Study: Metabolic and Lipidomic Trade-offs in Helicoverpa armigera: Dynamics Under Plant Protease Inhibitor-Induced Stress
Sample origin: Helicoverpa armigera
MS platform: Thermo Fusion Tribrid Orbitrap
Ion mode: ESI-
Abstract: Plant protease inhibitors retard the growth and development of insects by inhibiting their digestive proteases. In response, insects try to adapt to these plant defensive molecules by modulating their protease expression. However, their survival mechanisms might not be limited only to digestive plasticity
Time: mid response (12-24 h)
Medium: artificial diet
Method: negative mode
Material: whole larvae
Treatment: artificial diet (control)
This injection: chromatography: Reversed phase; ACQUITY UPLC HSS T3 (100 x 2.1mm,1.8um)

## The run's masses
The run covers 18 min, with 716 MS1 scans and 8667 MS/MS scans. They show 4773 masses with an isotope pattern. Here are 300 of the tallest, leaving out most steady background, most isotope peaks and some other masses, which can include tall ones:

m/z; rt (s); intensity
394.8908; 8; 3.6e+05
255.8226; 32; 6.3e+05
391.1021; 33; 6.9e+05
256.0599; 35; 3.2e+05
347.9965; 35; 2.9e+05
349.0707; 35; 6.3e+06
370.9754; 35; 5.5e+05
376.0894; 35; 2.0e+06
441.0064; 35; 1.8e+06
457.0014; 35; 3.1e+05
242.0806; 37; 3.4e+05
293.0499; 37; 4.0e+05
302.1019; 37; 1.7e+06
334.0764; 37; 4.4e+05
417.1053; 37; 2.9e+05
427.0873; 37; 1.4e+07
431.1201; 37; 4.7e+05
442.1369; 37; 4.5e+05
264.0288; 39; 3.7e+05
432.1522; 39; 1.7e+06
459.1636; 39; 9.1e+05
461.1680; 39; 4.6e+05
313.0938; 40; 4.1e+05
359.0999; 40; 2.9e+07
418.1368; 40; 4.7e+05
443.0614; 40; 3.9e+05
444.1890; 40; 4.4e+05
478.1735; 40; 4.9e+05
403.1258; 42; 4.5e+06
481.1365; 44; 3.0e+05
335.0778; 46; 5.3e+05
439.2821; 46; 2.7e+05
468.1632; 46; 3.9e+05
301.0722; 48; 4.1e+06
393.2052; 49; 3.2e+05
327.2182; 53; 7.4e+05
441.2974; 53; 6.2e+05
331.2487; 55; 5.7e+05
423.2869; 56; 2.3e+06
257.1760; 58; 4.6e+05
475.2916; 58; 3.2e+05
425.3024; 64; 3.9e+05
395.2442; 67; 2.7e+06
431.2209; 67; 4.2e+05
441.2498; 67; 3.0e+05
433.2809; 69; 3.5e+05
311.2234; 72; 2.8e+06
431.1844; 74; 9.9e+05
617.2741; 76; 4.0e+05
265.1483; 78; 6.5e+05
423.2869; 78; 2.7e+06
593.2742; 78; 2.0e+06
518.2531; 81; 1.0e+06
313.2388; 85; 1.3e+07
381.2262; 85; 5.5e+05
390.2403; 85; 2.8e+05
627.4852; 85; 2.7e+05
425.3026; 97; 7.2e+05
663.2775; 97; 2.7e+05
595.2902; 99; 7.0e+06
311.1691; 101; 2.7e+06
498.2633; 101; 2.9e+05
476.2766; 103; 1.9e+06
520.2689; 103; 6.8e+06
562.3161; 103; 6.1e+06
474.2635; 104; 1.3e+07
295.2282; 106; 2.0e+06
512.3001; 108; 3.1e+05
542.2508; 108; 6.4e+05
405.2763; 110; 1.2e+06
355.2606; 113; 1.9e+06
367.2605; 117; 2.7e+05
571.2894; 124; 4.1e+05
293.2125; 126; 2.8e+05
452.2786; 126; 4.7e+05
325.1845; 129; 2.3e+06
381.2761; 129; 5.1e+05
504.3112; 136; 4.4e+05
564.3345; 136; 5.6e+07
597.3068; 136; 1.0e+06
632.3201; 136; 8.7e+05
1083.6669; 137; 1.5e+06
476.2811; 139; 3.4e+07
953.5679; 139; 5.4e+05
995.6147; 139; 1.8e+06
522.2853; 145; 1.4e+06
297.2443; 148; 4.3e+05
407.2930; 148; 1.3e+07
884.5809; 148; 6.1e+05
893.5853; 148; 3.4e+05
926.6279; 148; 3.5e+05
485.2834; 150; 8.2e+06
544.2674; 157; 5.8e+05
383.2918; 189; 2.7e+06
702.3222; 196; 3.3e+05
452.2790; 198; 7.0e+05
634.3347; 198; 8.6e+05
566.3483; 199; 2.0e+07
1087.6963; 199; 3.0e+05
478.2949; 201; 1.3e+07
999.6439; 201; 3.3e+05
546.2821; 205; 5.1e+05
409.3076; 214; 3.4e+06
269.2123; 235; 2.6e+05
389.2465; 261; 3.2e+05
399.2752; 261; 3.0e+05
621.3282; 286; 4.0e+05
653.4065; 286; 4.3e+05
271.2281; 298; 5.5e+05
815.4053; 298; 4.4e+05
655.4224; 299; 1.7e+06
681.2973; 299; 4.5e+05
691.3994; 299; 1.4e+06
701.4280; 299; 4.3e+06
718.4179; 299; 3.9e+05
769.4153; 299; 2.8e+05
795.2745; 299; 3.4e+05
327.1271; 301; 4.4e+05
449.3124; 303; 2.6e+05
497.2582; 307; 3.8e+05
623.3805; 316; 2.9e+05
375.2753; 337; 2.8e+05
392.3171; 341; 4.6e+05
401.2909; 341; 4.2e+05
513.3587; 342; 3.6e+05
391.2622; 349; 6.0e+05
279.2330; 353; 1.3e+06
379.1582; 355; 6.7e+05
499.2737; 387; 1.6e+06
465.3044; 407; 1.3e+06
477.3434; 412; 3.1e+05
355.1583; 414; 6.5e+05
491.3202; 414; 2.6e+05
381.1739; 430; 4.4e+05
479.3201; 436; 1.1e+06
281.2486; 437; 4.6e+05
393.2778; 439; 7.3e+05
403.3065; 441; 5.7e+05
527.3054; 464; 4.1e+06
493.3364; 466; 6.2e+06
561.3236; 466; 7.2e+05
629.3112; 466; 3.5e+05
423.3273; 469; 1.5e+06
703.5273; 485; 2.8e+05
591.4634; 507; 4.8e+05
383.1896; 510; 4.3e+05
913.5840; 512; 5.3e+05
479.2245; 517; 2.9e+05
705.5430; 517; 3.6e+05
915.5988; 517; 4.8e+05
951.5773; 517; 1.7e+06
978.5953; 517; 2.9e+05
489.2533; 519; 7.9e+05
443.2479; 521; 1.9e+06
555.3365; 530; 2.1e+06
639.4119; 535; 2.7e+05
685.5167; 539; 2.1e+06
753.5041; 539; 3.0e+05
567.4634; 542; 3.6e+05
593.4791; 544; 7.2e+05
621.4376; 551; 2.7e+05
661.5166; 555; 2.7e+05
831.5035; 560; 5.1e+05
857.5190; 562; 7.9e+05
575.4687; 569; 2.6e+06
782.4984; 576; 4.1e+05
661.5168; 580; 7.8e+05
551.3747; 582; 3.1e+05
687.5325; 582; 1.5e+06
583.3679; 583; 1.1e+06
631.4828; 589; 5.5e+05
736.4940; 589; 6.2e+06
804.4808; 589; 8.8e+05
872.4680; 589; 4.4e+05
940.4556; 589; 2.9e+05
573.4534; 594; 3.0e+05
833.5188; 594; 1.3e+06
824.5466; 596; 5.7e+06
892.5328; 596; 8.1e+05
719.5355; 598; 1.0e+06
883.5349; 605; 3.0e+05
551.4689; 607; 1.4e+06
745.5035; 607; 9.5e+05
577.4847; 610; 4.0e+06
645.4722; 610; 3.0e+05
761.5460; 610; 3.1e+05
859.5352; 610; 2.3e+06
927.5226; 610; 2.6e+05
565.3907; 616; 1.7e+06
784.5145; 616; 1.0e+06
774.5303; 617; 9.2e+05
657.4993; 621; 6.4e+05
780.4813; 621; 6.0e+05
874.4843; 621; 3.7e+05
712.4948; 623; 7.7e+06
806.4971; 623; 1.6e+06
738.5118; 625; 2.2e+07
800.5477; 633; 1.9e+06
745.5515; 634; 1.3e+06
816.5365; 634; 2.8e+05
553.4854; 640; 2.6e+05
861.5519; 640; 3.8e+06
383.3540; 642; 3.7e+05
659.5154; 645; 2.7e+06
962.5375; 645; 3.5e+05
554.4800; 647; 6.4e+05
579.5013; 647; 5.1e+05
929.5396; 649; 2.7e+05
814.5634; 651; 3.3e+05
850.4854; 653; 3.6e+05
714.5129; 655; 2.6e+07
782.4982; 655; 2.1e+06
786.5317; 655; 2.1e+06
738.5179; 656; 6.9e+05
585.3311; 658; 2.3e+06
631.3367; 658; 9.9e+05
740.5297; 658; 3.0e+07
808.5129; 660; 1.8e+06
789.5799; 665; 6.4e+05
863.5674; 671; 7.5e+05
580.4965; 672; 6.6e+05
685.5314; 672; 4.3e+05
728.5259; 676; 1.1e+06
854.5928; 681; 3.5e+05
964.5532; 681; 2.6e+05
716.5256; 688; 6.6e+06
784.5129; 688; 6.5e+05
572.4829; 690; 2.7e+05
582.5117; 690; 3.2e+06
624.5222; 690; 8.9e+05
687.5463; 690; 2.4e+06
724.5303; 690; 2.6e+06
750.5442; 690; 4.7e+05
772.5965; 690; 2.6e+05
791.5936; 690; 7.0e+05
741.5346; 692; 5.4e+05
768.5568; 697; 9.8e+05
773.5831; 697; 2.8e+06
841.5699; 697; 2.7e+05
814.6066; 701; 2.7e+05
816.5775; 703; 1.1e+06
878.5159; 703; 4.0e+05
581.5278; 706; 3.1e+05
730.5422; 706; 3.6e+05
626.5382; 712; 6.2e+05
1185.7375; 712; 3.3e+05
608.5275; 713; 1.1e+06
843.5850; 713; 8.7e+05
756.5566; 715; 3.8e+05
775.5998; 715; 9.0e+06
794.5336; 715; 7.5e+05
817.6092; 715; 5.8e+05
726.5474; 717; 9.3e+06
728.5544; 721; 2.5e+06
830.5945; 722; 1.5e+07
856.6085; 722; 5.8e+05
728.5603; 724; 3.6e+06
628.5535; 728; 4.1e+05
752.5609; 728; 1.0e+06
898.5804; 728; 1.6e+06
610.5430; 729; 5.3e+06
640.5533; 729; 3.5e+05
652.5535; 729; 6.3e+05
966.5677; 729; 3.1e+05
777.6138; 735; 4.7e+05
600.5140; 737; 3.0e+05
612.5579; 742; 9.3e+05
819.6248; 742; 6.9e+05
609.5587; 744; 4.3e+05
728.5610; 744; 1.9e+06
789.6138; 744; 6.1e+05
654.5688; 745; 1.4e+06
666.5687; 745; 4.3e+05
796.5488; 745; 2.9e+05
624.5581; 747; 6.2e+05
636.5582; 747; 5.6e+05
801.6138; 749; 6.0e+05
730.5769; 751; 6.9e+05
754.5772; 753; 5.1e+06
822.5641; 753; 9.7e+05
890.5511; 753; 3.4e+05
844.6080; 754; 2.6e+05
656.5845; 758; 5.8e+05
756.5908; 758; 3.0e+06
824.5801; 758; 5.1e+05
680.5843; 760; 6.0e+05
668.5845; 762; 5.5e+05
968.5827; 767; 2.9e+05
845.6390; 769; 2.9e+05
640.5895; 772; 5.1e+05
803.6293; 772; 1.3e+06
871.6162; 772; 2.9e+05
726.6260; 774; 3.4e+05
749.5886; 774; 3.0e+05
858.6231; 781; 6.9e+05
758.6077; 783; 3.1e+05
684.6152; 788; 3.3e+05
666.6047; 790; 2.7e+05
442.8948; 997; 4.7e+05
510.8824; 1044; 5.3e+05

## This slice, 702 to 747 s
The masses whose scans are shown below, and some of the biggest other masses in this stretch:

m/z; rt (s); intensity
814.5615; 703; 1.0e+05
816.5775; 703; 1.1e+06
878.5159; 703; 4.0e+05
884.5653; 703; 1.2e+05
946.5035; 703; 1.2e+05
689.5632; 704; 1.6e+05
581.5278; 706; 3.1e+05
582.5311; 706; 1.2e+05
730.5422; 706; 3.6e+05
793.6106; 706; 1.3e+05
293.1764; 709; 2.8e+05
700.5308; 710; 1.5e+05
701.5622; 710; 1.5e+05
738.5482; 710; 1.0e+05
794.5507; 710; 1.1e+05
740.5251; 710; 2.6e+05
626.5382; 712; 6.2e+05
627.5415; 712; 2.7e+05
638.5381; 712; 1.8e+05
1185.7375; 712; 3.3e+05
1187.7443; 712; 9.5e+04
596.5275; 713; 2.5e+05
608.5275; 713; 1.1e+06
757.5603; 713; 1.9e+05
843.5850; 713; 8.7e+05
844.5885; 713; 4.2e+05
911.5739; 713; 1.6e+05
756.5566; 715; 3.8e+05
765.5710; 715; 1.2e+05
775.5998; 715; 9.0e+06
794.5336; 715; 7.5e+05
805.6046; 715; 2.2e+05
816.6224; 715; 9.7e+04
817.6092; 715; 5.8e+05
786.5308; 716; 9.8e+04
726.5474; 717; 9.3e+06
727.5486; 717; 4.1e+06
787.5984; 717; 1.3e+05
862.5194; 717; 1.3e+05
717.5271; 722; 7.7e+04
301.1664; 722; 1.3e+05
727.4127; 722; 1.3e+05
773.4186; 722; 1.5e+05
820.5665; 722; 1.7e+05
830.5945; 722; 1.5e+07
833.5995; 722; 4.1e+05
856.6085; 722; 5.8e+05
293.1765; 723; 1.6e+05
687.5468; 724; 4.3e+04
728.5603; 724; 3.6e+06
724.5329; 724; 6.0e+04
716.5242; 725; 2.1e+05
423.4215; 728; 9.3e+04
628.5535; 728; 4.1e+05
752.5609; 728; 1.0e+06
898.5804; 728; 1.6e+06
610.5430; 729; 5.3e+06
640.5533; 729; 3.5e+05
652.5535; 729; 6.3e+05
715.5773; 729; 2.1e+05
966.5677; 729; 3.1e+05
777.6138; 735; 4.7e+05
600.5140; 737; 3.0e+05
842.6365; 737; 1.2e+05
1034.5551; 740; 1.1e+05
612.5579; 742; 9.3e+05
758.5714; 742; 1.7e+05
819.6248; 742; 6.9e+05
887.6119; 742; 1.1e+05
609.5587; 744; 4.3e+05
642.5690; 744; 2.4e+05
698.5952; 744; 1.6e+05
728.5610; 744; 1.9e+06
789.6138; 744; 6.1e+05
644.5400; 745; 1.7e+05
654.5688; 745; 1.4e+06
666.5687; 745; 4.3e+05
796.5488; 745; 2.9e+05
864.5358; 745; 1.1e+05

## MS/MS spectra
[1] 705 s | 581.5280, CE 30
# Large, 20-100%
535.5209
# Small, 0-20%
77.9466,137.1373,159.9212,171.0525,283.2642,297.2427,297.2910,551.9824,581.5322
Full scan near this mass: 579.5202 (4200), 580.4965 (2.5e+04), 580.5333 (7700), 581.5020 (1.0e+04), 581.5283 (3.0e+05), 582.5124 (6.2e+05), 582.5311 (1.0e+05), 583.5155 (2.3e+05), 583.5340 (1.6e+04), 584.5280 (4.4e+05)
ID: Best ion formula, uncertain: C35H69N2O4-.
Peak assignments: 283.2642 = C18H35O2-; 297.2427 = C18H33O3-; 297.2910 = C18H37N2O-; 535.5209 = C34H67N2O2- loss of CH2O2; 581.5322 = C35H69N2O4- precursor

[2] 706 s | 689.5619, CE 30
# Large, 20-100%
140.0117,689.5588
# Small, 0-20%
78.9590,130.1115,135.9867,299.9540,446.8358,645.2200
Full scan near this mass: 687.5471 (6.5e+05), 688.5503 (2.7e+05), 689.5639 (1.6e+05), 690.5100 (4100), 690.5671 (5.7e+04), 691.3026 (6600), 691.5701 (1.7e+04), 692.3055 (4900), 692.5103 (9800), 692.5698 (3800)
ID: Likely formula C38H79N2O6P ([M-H]-, ion C38H78N2O6P-).
Peak assignments: 78.9590 = O3P-; 140.0117 = C2H7NO4P-; 689.5588 = C38H78N2O6P- precursor

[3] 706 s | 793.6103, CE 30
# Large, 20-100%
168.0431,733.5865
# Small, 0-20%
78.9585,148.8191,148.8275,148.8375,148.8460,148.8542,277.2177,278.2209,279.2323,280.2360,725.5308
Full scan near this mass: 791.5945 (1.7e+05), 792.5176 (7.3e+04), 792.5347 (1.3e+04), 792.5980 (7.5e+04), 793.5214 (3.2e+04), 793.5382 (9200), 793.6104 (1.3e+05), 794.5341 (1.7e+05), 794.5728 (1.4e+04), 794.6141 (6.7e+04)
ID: Likely the lipid SM 36:0;O3 (C41H85N2O7P, [M+HCOO]-).
Peak assignments: 78.9585 = O3P-; 168.0431 = C4H11NO4P-; 277.2177 = C18H29O2-; 279.2323 = C18H31O2-; 733.5865 = C40H82N2O7P- loss of C2H4O2

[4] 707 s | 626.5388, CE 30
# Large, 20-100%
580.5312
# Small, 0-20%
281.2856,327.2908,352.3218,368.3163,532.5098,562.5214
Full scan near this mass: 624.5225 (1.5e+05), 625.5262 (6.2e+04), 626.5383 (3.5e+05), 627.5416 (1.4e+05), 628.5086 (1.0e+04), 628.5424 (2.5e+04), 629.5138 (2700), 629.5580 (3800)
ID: The ion is C37H72NO6-.
Peak assignments: 327.2908 = C20H39O3-; 352.3218 = C22H42NO2-; 532.5098 = C35H66NO2- loss of C2H6O4; 562.5214 = C36H68NO3- loss of CH2O2 + H2O; 580.5312 = C36H70NO4- loss of CH2O2

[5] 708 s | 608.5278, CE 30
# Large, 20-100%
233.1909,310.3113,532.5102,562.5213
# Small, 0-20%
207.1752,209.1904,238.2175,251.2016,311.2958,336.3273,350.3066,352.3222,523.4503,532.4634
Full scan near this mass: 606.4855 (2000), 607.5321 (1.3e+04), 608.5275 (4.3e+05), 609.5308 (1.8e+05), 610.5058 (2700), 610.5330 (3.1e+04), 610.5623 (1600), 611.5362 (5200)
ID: The ion is C37H70NO5-.
Peak assignments: 233.1909 = C16H25O-; 238.2175 = C15H28NO-; 251.2016 = C16H27O2-; 310.3113 = C20H40NO-; 311.2958 = C20H39O2-; 336.3273 = C22H42NO-; 350.3066 = C22H40NO2-; 352.3222 = C22H42NO2-; 532.5102 = C35H66NO2- loss of C2H4O3; 562.5213 = C36H68NO3- loss of CH2O2

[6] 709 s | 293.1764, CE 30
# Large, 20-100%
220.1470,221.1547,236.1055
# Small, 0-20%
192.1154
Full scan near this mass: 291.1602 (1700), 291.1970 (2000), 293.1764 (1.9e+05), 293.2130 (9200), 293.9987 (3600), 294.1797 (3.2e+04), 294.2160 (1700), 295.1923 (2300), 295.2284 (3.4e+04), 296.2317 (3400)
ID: Level 4: C17H25O4-.
Peak assignments: 220.1470 = C14H20O2-•; 221.1547 = C14H21O2- loss of C3H4O2; 236.1055 = C13H16O4-•

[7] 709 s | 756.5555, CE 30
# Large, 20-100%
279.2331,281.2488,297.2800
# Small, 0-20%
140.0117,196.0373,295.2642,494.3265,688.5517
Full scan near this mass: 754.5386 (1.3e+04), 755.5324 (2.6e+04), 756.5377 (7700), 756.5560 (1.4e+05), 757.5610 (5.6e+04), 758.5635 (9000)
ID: Fragments are those of a phosphatidylethanolamine. Mass fits PE 37:2, C42H80NO8P, as [M-H]-. Only the total of carbons and double bonds is known.
Peak assignments: 140.0117 = C2H7NO4P-; 279.2331 = C18H31O2-; 281.2488 = C18H33O2-; 295.2642 = C19H35O2-; 297.2800 = C19H37O2-; 494.3265 = C24H49NO7P-

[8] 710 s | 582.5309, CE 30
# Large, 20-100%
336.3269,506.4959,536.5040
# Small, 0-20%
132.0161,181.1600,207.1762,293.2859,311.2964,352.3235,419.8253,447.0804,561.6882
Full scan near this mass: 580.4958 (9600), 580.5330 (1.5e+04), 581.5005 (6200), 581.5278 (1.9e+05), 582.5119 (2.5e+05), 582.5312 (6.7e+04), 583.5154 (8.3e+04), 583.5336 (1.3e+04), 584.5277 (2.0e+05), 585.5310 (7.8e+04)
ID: Best ion formula, uncertain: C35H69N2O4-. What was isolated is the M+1 isotope of that ion. The spectrum may be mixed.

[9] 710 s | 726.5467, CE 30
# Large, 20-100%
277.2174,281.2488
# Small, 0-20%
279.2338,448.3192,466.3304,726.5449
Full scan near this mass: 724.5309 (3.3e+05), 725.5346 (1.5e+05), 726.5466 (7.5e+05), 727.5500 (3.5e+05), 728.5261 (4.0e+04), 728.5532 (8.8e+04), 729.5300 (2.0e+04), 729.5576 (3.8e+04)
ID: Likely formula C41H78NO7P ([M-H]-, ion C41H77NO7P-). Likely class: Glycerophospholipids.
Peak assignments: 277.2174 = C18H29O2-; 279.2338 = C18H31O2-; 281.2488 = C18H33O2-; 466.3304 = C23H49NO6P-; 726.5449 = C41H77NO7P- precursor

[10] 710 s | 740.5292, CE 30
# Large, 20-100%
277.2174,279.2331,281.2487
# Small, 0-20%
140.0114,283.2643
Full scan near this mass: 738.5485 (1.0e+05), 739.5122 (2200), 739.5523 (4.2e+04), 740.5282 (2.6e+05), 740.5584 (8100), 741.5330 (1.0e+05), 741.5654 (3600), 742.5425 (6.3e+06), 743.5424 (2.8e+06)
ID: The ion is C41H75NO8P-. Likely class: Glycerophospholipids.
Peak assignments: 277.2174 = C18H29O2-; 279.2331 = C18H31O2-; 281.2487 = C18H33O2-; 283.2643 = C18H35O2-

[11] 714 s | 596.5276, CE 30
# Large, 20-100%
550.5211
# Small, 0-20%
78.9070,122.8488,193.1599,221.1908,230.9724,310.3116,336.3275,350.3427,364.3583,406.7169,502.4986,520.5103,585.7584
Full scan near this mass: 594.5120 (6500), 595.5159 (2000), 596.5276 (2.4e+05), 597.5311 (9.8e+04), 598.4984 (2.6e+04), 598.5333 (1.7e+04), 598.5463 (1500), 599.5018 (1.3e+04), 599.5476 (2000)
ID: The ion is C36H70NO5-. Likely class: Sphingolipids.
Peak assignments: 193.1599 = C13H21O-; 221.1908 = C15H25O-; 310.3116 = C20H40NO-; 336.3275 = C22H42NO-; 350.3427 = C23H44NO-; 364.3583 = C24H46NO-; 502.4986 = C34H64NO- loss of C2H6O4; 520.5103 = C34H66NO2- loss of C2H4O3; 550.5211 = C35H68NO3- loss of CH2O2

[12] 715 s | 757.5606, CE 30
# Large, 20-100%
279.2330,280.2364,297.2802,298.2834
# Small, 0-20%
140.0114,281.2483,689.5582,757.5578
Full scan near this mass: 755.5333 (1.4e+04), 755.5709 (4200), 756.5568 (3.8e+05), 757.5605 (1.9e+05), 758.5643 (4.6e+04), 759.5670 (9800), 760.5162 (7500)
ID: Best ion formula, uncertain: C42H79NO8P-.

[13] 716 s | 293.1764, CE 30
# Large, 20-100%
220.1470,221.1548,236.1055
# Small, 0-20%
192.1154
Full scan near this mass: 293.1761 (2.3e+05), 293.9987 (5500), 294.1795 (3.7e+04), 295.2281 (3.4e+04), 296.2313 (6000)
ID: Formula only (level 4): ion C17H25O4-; adduct uncertain.
Peak assignments: 220.1470 = C14H20O2-•; 221.1548 = C14H21O2- loss of C3H4O2; 236.1055 = C13H16O4-•

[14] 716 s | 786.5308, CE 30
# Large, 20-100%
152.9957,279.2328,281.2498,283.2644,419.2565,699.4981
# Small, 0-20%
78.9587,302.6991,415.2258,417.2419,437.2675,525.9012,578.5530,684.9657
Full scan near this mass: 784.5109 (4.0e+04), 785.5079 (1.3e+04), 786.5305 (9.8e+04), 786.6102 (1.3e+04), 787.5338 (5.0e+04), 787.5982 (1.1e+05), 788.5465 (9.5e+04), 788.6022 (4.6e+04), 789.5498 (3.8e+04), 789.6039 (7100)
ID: [M-H]- of PS 18:0_18:2, C42H78NO10P (rule-based lipid annotation).
Peak assignments: 78.9587 = O3P-; 152.9957 = C3H6O5P-; 279.2328 = C18H31O2-; 281.2498 = C18H33O2-; 283.2644 = C18H35O2-; 419.2565 = C21H40O6P-; 437.2675 = C21H42O7P-; 578.5530 = C37H72NO3-; 699.4981 = C39H72O8P- loss of C3H5NO2

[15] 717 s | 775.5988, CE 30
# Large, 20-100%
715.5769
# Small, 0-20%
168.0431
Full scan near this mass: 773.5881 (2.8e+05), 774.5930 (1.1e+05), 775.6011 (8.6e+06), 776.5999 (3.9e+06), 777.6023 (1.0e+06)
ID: Lipid SM 36:1;O2 (C41H83N2O6P, [M+HCOO]-); chains and positions are not fixed.
Peak assignments: 168.0431 = C4H11NO4P-; 715.5769 = C40H80N2O6P- loss of C2H4O2

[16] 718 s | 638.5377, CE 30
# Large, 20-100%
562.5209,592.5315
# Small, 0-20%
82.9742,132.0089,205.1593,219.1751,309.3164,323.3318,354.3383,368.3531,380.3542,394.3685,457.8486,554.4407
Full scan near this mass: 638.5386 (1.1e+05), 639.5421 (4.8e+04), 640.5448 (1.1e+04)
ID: The ion is C38H72NO6-. Likely class: Fatty Acyls.
Peak assignments: 205.1593 = C14H21O-; 219.1751 = C15H23O-; 309.3164 = C21H41O-; 323.3318 = C22H43O-; 354.3383 = C22H44NO2-; 368.3531 = C23H46NO2-; 380.3542 = C24H46NO2-; 394.3685 = C25H48NO2-; 562.5209 = C36H68NO3- loss of C2H4O3; 592.5315 = C37H70NO4- loss of CH2O2

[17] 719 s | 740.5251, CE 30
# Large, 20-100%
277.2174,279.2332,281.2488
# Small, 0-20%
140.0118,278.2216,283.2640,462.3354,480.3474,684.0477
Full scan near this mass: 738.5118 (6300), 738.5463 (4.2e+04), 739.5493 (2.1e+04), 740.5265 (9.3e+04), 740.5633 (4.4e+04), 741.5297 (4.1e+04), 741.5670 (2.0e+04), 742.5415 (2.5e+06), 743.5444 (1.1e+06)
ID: PE 18:1_18:2, C41H76NO8P, [M-H]-; phosphatidylethanolamine by its class-specific fragments. Double-bond positions are not determined.
Peak assignments: 277.2174 = C18H29O2-; 279.2332 = C18H31O2-; 281.2488 = C18H33O2-; 283.2640 = C18H35O2-; 480.3474 = C24H51NO6P-

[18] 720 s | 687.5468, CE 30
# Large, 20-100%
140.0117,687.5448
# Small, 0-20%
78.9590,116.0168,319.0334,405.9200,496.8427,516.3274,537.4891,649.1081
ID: Likely formula C38H77N2O6P ([M-H]-, ion C38H76N2O6P-). Likely class: Organic phosphoric acids and derivatives.
Peak assignments: 78.9590 = O3P-; 140.0117 = C2H7NO4P-; 687.5448 = C38H76N2O6P- precursor

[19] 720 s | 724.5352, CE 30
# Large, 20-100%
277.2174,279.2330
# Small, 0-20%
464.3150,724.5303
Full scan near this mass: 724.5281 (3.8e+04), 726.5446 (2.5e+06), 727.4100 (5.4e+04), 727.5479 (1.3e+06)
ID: Lipid PE O-36:4 (C41H76NO7P, [M-H]-); chains and positions are not fixed.
Peak assignments: 277.2174 = C18H29O2-; 279.2330 = C18H31O2-; 464.3150 = C23H47NO6P-; 724.5303 = C41H75NO7P- precursor

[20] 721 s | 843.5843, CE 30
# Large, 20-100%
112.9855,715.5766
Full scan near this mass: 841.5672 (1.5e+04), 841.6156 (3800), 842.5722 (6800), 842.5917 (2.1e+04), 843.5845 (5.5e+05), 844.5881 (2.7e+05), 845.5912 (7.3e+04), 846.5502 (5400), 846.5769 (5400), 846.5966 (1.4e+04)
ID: Elutes with scan 15, and the two masses fit one molecule, C41H83N2O6P, as [M+HCOO]- there and [M+HCOO+HCOONa]- here. So this ion is probably C43H85N2NaO10P-.
Peak assignments: 112.9855 = C2H2NaO4-

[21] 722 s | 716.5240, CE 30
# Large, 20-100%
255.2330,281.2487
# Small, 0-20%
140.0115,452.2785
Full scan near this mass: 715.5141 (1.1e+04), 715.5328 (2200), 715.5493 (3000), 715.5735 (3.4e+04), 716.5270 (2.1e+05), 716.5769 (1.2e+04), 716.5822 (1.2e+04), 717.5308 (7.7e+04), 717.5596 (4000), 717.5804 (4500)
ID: [M-H]- of PE 16:0_18:1, C39H76NO8P (rule-based lipid annotation). Double-bond positions are not determined.
Peak assignments: 255.2330 = C16H31O2-; 281.2487 = C18H33O2-

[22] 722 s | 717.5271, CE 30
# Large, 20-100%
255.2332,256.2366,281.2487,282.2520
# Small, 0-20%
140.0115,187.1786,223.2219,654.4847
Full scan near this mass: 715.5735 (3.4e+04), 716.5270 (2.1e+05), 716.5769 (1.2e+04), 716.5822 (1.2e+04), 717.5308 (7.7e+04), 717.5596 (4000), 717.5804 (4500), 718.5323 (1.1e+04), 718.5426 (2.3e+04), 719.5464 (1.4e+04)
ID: A weak lead: PE 34:1, C39H76NO8P, [M-H]-. What was isolated is the M+1 isotope of that ion.

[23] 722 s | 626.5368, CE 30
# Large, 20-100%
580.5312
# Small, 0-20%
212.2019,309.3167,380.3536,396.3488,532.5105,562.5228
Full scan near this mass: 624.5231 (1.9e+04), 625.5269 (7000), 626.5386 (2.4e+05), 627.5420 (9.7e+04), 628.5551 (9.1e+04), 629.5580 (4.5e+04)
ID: The ion is C37H72NO6-. Likely class: Organooxygen compounds.
Peak assignments: 309.3167 = C21H41O-; 380.3536 = C24H46NO2-; 396.3488 = C24H46NO3-; 532.5105 = C35H66NO2- loss of C2H6O4; 562.5228 = C36H68NO3- loss of CH2O2 + H2O; 580.5312 = C36H70NO4- loss of CH2O2

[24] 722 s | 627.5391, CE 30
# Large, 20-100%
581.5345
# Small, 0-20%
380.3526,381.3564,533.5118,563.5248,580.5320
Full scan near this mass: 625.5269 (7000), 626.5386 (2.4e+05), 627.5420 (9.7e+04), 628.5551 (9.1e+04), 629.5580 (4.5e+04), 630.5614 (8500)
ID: The ion is C37H72NO6-. What was isolated is the M+1 isotope of that ion.

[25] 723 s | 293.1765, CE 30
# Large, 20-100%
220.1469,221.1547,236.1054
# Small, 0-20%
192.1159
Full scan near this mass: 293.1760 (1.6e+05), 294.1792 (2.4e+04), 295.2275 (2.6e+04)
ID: Level 4: C17H25O4-.
Peak assignments: 220.1469 = C14H20O2-•; 221.1547 = C14H21O2- loss of C3H4O2; 236.1054 = C13H16O4-•

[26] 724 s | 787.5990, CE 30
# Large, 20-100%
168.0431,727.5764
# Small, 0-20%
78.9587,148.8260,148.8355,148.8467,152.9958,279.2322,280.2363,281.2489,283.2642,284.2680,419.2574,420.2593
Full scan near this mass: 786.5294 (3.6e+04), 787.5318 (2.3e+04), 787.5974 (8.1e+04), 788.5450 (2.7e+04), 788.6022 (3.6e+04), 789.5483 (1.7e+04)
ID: sphingomyelin; SM 37:2;O2; C42H83N2O6P; [M+HCOO]-. Only the total of carbons and double bonds is known.
Peak assignments: 78.9587 = O3P-; 152.9958 = C3H6O5P-; 168.0431 = C4H11NO4P-; 279.2322 = C18H31O2-; 283.2642 = C18H35O2-; 727.5764 = C41H80N2O6P- loss of C2H4O2

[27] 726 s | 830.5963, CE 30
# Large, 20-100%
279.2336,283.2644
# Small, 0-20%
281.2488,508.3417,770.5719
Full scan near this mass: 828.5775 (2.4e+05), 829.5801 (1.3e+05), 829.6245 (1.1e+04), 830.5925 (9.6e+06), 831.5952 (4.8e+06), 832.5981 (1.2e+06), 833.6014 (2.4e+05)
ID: phosphatidylcholine; PC 36:2; C44H84NO8P; [M+HCOO]-.
Peak assignments: 279.2336 = C18H31O2-; 281.2488 = C18H33O2-; 283.2644 = C18H35O2-; 508.3417 = C25H51NO7P-; 770.5719 = C43H81NO8P- loss of C2H4O2

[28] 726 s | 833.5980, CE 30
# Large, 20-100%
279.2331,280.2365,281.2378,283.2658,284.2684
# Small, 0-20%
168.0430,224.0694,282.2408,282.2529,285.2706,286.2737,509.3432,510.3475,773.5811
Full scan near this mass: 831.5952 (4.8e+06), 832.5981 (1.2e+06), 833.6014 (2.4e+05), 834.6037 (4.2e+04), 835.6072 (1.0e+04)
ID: Best ion formula, uncertain: C44H86N2O10P-. Another ion of the same compound would help confirm this.
Peak assignments: 168.0430 = C4H11NO4P-; 279.2331 = C18H31O2-; 283.2658 = C18H35O2-; 773.5811 = C42H82N2O8P- loss of C2H4O2

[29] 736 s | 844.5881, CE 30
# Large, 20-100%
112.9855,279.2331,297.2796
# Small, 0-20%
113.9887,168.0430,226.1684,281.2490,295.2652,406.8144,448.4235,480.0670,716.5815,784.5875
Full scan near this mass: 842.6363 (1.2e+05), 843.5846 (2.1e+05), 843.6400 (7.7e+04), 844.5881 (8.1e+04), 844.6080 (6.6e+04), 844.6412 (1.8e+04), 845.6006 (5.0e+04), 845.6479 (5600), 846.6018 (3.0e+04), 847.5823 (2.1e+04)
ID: Best ion formula, uncertain: C49H83NO8P-. The spectrum may be mixed.
Peak assignments: 279.2331 = C18H31O2-; 281.2490 = C18H33O2-; 295.2652 = C19H35O2-; 297.2796 = C19H37O2-

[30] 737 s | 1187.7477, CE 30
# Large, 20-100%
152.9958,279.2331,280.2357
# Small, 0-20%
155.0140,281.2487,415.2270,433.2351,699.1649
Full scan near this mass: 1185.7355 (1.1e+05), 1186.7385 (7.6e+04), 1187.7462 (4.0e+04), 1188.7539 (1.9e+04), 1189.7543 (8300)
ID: Best ion formula, uncertain: C63H111O16P2-. What was isolated is the M+2 isotope of that ion.

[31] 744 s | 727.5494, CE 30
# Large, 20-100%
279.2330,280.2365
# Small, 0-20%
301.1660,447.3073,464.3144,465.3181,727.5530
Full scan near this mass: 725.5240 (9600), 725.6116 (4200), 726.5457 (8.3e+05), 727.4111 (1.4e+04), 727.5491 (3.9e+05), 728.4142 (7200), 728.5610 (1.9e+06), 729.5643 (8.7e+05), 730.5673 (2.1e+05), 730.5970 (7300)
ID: Likely the lipid PE O-36:3 (C41H78NO7P, [M-H]-). What was isolated is the M+1 isotope of that ion.

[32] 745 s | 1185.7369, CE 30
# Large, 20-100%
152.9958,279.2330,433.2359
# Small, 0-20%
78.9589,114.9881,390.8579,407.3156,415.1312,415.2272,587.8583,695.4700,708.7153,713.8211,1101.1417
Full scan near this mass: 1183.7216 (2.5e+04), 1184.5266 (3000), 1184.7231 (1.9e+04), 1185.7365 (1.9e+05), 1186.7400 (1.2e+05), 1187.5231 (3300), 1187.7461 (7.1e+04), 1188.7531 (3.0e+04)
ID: Likely formula C63H112O16P2 ([M-H]-, ion C63H111O16P2-). Likely class: Glycerophospholipids.
Peak assignments: 78.9589 = O3P-; 152.9958 = C3H6O5P-; 279.2330 = C18H31O2-; 407.3156 = C25H43O4-; 433.2359 = C21H38O7P-
Ranked candidates for C63H112O16P2 [M-H]-: CCCCCC=CCC=CCCCCCCCC(=O)OCC(O)COP(=O)(O)OCC(O)COP(=O)(O)OCC(COC(=O)CCCCCCCC=CCC=CCCCCC)OC(=O)CCCCCCCC=CCC=CCCCCC: 0.43; 1,2,2'-trilinoleoyl-,1'-monolysocardiolipin, CCCCCC=CCC=CCCCCCCCC(=O)OCC(COP(=O)(O)OCC(O)COP(=O)(O)OCC(CO)OC(=O)CCCCCCCC=CCC=CCCCCC)OC(=O)CCCCCCCC=CCC=CCCCCC: 0.15; something else: 0.42

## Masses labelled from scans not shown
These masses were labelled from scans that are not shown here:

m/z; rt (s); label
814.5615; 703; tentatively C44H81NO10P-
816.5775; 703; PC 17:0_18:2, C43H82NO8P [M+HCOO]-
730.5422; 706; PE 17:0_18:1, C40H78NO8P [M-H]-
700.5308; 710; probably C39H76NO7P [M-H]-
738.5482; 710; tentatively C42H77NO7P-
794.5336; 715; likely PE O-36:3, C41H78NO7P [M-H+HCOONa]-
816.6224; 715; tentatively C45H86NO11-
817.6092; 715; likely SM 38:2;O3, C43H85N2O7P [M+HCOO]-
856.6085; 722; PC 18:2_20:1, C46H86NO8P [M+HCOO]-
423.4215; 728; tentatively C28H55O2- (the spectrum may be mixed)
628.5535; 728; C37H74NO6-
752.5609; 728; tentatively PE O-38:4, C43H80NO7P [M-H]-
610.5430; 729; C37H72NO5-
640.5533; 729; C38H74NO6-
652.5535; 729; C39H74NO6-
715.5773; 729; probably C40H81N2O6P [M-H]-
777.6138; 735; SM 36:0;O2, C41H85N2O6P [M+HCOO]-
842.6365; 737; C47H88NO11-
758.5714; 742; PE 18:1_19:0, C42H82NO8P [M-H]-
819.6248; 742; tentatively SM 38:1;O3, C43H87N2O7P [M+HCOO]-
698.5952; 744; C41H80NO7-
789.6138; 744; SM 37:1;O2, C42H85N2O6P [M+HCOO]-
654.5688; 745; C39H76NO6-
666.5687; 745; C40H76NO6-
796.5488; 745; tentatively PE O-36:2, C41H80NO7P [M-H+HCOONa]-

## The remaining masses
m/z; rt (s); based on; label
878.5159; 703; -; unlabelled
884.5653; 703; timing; probably [M+HCOO+HCOONa]- of the molecule that gives 816.5775 (PC 17:0_18:2)
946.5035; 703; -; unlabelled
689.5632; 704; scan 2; probably C38H79N2O6P [M-H]-
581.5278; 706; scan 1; tentatively C35H69N2O4-
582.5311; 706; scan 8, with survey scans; probably an isotope peak of 581.5278
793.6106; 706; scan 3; likely SM 36:0;O3, C41H85N2O7P [M+HCOO]-
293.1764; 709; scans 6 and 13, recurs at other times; C17H25O4- (perhaps background, or a peak's tail)
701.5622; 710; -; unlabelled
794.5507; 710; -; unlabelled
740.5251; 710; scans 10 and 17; PE 18:1_18:2, C41H76NO8P [M-H]-
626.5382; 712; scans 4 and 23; C37H72NO6-
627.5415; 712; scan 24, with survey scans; probably an isotope peak of 626.5382
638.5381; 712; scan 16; C38H72NO6-
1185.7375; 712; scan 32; probably C63H112O16P2 [M-H]-
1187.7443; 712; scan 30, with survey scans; probably an isotope peak of 1185.7375
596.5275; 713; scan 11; C36H70NO5-
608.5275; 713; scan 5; C37H70NO5-
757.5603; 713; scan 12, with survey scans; probably an isotope peak of 756.5566
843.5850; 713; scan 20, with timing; probably [M+HCOO+HCOONa]- of the molecule that gives 775.5998 (SM 36:1;O2)
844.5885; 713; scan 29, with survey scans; probably an isotope peak of 843.5850, and not the ion that its scan alone suggests
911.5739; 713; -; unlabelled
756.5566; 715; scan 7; PE 37:2, C42H80NO8P [M-H]-
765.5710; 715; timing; probably [M+Cl]- of the molecule that gives 775.5998 (SM 36:1;O2)
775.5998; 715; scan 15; SM 36:1;O2, C41H83N2O6P [M+HCOO]-
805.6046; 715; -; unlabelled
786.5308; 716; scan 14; PS 18:0_18:2, C42H78NO10P [M-H]-
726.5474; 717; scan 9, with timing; probably [M-H]- of the molecule that gives 794.5336 (likely PE O-36:3)
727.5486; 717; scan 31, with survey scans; probably an isotope peak of 726.5474
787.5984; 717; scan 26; SM 37:2;O2, C42H83N2O6P [M+HCOO]-
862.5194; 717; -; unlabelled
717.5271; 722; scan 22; perhaps an isotope peak of C39H75NO8P-
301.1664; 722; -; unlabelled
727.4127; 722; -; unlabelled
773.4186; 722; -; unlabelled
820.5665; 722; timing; probably [M+Cl]- of the molecule that gives 830.5945 (PC 36:2)
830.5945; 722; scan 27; PC 36:2, C44H84NO8P [M+HCOO]-
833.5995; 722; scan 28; tentatively C44H86N2O10P-
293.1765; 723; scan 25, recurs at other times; C17H25O4- (perhaps background, or a peak's tail)
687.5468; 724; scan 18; probably C38H77N2O6P [M-H]-
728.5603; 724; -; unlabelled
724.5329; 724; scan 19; PE O-36:4, C41H76NO7P [M-H]-
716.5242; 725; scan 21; PE 16:0_18:1, C39H76NO8P [M-H]-
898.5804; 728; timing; probably [M+HCOO+HCOONa]- of the molecule that gives 830.5945 (PC 36:2)
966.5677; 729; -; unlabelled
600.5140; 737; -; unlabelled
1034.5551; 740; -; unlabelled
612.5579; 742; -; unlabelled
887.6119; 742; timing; probably [M+HCOO+HCOONa]- of the molecule that gives 819.6248 (tentatively SM 38:1;O3)
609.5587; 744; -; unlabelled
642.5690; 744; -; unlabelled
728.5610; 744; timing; probably [M-H]- of the molecule that gives 796.5488 (tentatively PE O-36:2)
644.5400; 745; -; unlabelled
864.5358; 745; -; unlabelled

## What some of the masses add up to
- At 703 s, 2 masses probably come from one molecule, PC 17:0_18:2 (C43H82NO8P): 816.5775 [M+HCOO]- and 884.5653 [M+HCOO+HCOONa]-.
- At 715 s, 3 masses probably come from one molecule, SM 36:1;O2 (C41H83N2O6P): 775.5998 [M+HCOO]-, 765.5710 [M+Cl]- and 843.5850 [M+HCOO+HCOONa]-.
- At 715 s, 2 masses probably come from one molecule, likely PE O-36:3 (C41H78NO7P): 794.5336 [M-H+HCOONa]- and 726.5474 [M-H]-.
- At 722 s, 3 masses probably come from one molecule, PC 36:2 (C44H84NO8P): 830.5945 [M+HCOO]-, 820.5665 [M+Cl]- and 898.5804 [M+HCOO+HCOONa]-.
- At 742 s, 2 masses probably come from one molecule, tentatively SM 38:1;O3 (C43H87N2O7P): 819.6248 [M+HCOO]- and 887.6119 [M+HCOO+HCOONa]-.
- At 745 s, 2 masses probably come from one molecule, tentatively PE O-36:2 (C41H80NO7P): 796.5488 [M-H+HCOONa]- and 728.5610 [M-H]-.